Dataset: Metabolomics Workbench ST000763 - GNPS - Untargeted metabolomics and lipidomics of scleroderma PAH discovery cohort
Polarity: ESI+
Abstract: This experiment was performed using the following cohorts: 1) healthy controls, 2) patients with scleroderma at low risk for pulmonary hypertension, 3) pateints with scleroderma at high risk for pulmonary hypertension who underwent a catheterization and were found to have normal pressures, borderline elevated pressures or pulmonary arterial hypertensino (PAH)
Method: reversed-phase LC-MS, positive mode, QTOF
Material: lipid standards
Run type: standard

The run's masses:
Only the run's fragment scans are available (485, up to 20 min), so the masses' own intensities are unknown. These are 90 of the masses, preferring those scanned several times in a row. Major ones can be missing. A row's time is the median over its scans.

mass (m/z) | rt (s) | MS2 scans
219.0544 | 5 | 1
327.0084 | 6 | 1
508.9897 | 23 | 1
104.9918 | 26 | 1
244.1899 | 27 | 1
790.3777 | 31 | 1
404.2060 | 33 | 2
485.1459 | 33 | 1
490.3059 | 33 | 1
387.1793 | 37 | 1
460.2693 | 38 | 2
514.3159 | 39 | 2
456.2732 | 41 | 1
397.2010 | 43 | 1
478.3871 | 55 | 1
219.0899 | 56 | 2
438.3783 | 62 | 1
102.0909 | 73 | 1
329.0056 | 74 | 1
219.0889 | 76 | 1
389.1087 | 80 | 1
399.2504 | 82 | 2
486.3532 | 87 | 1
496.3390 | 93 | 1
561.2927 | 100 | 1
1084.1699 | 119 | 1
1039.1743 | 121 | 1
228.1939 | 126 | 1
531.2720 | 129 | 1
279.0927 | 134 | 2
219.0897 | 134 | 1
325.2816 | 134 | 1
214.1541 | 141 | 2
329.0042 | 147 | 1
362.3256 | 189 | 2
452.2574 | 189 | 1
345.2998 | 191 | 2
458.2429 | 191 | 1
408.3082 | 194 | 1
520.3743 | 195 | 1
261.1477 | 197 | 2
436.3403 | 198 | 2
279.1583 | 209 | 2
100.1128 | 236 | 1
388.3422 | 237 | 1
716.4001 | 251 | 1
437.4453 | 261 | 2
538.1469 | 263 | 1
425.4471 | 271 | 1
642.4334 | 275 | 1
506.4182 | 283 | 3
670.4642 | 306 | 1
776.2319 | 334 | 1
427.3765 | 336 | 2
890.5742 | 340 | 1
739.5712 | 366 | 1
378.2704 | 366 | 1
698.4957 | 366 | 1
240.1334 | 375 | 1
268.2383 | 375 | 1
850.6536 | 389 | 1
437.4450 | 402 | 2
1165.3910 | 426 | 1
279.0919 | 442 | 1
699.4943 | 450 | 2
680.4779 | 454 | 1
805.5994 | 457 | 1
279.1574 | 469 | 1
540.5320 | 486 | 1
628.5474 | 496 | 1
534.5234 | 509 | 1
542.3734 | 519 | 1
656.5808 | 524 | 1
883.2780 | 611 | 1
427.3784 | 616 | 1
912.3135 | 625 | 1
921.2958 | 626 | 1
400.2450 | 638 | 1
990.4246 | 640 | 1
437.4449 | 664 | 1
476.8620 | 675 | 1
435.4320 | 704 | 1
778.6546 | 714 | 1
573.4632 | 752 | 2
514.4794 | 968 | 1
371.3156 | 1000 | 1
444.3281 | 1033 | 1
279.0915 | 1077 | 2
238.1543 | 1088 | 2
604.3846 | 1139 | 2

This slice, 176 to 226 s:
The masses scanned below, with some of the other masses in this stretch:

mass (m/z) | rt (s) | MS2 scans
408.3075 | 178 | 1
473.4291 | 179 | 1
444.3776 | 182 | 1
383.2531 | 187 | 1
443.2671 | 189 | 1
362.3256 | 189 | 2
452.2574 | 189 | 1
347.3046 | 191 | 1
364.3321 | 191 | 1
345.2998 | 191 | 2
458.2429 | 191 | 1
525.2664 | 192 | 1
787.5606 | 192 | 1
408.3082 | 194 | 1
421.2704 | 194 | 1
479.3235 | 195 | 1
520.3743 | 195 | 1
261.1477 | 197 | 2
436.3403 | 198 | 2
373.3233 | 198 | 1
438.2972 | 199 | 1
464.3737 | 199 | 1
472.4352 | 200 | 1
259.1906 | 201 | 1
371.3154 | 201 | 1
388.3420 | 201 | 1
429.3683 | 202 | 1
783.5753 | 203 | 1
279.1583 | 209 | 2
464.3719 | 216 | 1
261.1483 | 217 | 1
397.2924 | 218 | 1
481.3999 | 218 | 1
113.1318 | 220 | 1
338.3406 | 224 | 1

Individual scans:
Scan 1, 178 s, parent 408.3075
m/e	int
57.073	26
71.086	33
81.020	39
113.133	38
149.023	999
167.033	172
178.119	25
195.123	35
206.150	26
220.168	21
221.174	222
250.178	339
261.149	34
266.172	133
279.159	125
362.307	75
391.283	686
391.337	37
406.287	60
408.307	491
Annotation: Likely formula C24H38O4 ([M+NH4]+, ion C24H42NO4+). Estimated probability 0.87. Likely class: Benzene and substituted derivatives.
Assigned peaks:
- 149.023 C8H5O3+
- 167.033 C8H7O4+
- 221.174 C11H25O4+ (C13H17N lost)
- 279.159 C16H23O4+ (C8H19N lost)
- 362.307 C23H40NO2+ (CH2O2 lost)
- 391.283 C24H39O4+ (NH3 lost)
- 408.307 C24H42NO4+ precursor

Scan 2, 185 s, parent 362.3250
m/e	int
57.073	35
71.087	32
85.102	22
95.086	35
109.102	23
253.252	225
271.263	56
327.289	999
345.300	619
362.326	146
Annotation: Likely the lipid MG 17:0 (C20H40O4, [M+NH4]+). Estimated probability 0.83.
Assigned peaks:
- 253.252 C17H33O+
- 271.263 C17H35O2+ (C3H9NO2 lost)
- 327.289 C20H39O3+ (H2O + NH3 lost)
- 345.300 C20H41O4+ (NH3 lost)
- 362.326 C20H44NO4+ precursor

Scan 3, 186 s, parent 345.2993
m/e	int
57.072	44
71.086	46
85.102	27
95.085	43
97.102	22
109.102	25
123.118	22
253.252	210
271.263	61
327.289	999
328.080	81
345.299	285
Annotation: Appears at about the same time as scan 2, and the two masses fit one molecule, C20H40O4, as [M+NH4]+ there and [M+H]+ here. That would make the ion C20H41O4+.
Assigned peaks:
- 71.086 C5H11+
- 95.085 C7H11+
- 253.252 C17H33O+ (C3H8O3 lost)
- 271.263 C17H35O2+ (C3H6O2 lost)
- 327.289 C20H39O3+ (H2O lost)
- 345.299 C20H41O4+ precursor

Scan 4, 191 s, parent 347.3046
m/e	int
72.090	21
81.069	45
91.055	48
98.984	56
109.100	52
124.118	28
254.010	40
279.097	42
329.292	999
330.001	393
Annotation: Tentative composition C20H44O2P+. A better scan would help confirm this.

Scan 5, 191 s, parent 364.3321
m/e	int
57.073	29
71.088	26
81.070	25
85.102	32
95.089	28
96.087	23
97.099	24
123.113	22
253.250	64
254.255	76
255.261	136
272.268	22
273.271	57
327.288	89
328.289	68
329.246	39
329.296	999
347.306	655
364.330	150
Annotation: Candidate ion formulas, none certain: C22H42N3O+ 0.97. Top candidate: [M+H]+ of C22H41N3O. Assuming C22H42N3O+: peaks explained: 347.306 C22H39N2O+, 329.296 C22H37N2+. Mass differences fit NH3 to 347.306, H2O + NH3 to 329.296.

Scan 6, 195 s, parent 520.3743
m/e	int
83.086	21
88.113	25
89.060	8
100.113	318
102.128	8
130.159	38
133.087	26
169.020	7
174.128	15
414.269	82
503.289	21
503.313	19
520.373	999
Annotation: Tentative composition C27H55NO6P+. A better scan would help confirm this.

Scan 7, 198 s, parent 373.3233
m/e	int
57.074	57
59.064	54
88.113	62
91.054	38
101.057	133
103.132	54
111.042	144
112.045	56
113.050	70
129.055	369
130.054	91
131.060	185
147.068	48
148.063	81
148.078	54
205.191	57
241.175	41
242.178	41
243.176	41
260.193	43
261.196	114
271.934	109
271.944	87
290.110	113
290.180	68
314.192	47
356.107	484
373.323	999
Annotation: Small ions: 131.060 C8H7N2+, 129.055 C6H9O3+, 91.054 C7H7+.

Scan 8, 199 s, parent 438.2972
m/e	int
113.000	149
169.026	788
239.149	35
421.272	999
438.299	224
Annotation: Candidate ion formulas, none certain: C21H45NO6P+ 0.83. Assuming C21H45NO6P+: assigned ions: 421.272 C21H42O6P+, 169.026 C4H10O5P+, 113.000 CH6O4P+. Mass differences fit NH3 to 421.272.

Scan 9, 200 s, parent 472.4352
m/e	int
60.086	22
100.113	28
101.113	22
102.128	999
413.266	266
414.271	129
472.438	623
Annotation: Candidate ion formulas, none certain: C28H58NO4+ 0.72. Small ions: 102.128 C6H16N+.

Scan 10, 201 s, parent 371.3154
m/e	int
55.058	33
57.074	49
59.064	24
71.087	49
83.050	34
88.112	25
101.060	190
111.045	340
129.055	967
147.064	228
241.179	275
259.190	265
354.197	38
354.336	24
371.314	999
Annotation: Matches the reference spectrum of Di(2-ethylhexyl) adipate. Formula C22H42O4, ion [M+H]+, structure CCCCC(CC)COC(=O)CCCCC(=O)OCC(CC)CCCC. Belongs to Lipids and lipid-like molecules / Fatty Acyls.
Assigned peaks:
- 83.050 C5H7O+
- 101.060 C5H9O2+
- 111.045 C6H7O2+
- 129.055 C6H9O3+
- 241.179 C14H25O3+ (piece *C(=O)CCCCC(=O)OCC(CC)CCCC)
- 259.190 C14H27O4+ (piece *OC(=O)CCCCC(=O)OCC(CC)CCCC)
- 371.314 C22H43O4+ precursor

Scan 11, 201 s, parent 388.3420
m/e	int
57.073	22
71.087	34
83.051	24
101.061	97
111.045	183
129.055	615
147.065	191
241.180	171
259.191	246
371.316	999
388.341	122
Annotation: Appears at about the same time as scan 10, and together they fit one molecule, C22H42O4, as [M+H]+ there and [M+NH4]+ here. That would make the ion C22H46NO4+.
Assigned peaks:
- 101.061 C5H9O2+
- 111.045 C6H7O2+
- 129.055 C6H9O3+
- 147.065 C6H11O4+
- 259.191 C14H27O4+ (C8H19N lost)
- 371.316 C22H43O4+ (NH3 lost)
- 388.341 C22H46NO4+ precursor

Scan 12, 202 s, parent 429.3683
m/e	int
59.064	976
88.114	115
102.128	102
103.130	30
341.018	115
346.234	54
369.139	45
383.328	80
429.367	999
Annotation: Ion formula C24H49N2O4+; adduct and structure open. Another ion of the same compound would help confirm this.

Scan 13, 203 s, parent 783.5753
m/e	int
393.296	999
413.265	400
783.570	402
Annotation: Likely formula C46H80O8 ([M+Na]+, ion C46H80NaO8+). Estimated probability 0.83.
Assigned peaks:
- 393.296 C22H42NaO4+
- 413.265 C24H38NaO4+
- 783.570 C46H80NaO8+ precursor

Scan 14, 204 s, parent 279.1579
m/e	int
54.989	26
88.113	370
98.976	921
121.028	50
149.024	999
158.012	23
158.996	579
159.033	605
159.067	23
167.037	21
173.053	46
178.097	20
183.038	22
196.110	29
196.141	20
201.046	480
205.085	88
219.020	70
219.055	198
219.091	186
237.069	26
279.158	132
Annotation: Likely calcium adduct ion: CaC10H27N2O4+. Estimated probability 0.73.

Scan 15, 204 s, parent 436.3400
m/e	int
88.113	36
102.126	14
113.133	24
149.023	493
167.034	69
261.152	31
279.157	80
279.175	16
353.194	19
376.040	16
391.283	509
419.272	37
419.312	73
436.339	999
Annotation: Candidate ion formulas, none certain: C24H47NNaO4+ 0.09. Mass differences fit NH3 to 419.312, C2H7N to 391.283.

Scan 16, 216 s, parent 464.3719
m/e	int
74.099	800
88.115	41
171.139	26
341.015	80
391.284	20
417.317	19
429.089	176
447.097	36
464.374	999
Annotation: Tentative composition C28H50NO4+. A better scan would help confirm this.

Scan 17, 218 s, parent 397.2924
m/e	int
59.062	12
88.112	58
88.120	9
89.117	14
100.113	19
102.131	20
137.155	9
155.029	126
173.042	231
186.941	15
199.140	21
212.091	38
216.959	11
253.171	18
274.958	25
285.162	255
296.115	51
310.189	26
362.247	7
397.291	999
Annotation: Small ions: 100.113 C6H14N+, 88.112 C5H14N+.

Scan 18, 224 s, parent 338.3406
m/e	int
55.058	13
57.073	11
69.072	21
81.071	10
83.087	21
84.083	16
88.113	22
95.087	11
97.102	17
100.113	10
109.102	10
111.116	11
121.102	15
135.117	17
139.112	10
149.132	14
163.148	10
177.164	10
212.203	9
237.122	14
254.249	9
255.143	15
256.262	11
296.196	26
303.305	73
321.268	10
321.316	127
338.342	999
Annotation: Ion formula C22H44NO+; adduct and structure open. Estimated probability 0.97.
Assigned peaks:
- 81.071 C6H9+
- 97.102 C7H13+
- 109.102 C8H13+
- 111.116 C8H15+
- 121.102 C9H13+
- 135.117 C10H15+
- 139.112 C9H15O+ (C13H29N lost)
- 149.132 C11H17+
- 163.148 C12H19+
- 177.164 C13H21+
- 254.249 C16H32NO+ (C6H12 lost)
- 256.262 C16H34NO+ (C6H10 lost)
- 303.305 C22H39+ (H2O + NH3 lost)
- 321.316 C22H41O+ (NH3 lost)
- 338.342 C22H44NO+ precursor

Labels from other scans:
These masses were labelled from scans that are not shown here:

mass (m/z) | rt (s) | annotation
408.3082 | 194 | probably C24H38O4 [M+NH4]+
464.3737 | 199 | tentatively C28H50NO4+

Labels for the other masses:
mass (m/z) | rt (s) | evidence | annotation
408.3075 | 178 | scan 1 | probably C24H38O4 [M+NH4]+
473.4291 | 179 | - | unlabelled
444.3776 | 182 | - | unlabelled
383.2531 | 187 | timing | probably [M+K]+ of the molecule that gives 362.3256 (likely MG 17:0)
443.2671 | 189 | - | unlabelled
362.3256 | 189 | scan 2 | likely MG 17:0, C20H40O4 [M+NH4]+
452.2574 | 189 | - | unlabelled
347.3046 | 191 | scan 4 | tentatively C20H44O2P+
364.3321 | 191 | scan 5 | unlabelled
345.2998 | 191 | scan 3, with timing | probably [M+H]+ of the molecule that gives 362.3256 (likely MG 17:0)
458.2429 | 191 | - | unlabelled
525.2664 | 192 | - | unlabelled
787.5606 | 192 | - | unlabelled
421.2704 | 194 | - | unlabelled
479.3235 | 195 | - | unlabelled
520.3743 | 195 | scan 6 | tentatively C27H55NO6P+
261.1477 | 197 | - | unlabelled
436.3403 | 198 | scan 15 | unlabelled
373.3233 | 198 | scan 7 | unlabelled
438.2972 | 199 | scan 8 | unlabelled
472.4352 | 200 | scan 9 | unlabelled
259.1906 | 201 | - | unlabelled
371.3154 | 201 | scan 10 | putatively Di(2-ethylhexyl) adipate, C22H42O4 [M+H]+, usually a lab contaminant
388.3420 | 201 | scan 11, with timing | probably [M+NH4]+ of the molecule that gives 371.3154 (putatively Di(2-ethylhexyl) adipate), usually a lab contaminant
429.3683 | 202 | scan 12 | probably C24H49N2O4+
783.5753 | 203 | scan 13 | probably C46H80O8 [M+Na]+
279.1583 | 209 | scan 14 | probably a calcium adduct ion
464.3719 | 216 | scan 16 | tentatively C28H50NO4+
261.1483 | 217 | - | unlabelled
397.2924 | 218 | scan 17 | unlabelled
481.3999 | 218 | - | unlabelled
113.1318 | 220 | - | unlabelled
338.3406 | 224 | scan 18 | C22H44NO+

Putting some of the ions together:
- At 189 s, 3 masses probably come from one molecule, likely MG 17:0 (C20H40O4): 362.3256 [M+NH4]+, 345.2998 [M+H]+ and 383.2531 [M+K]+.
- At 201 s, 2 masses probably come from one molecule, putatively Di(2-ethylhexyl) adipate (C22H42O4), usually a lab contaminant: 371.3154 [M+H]+ and 388.3420 [M+NH4]+.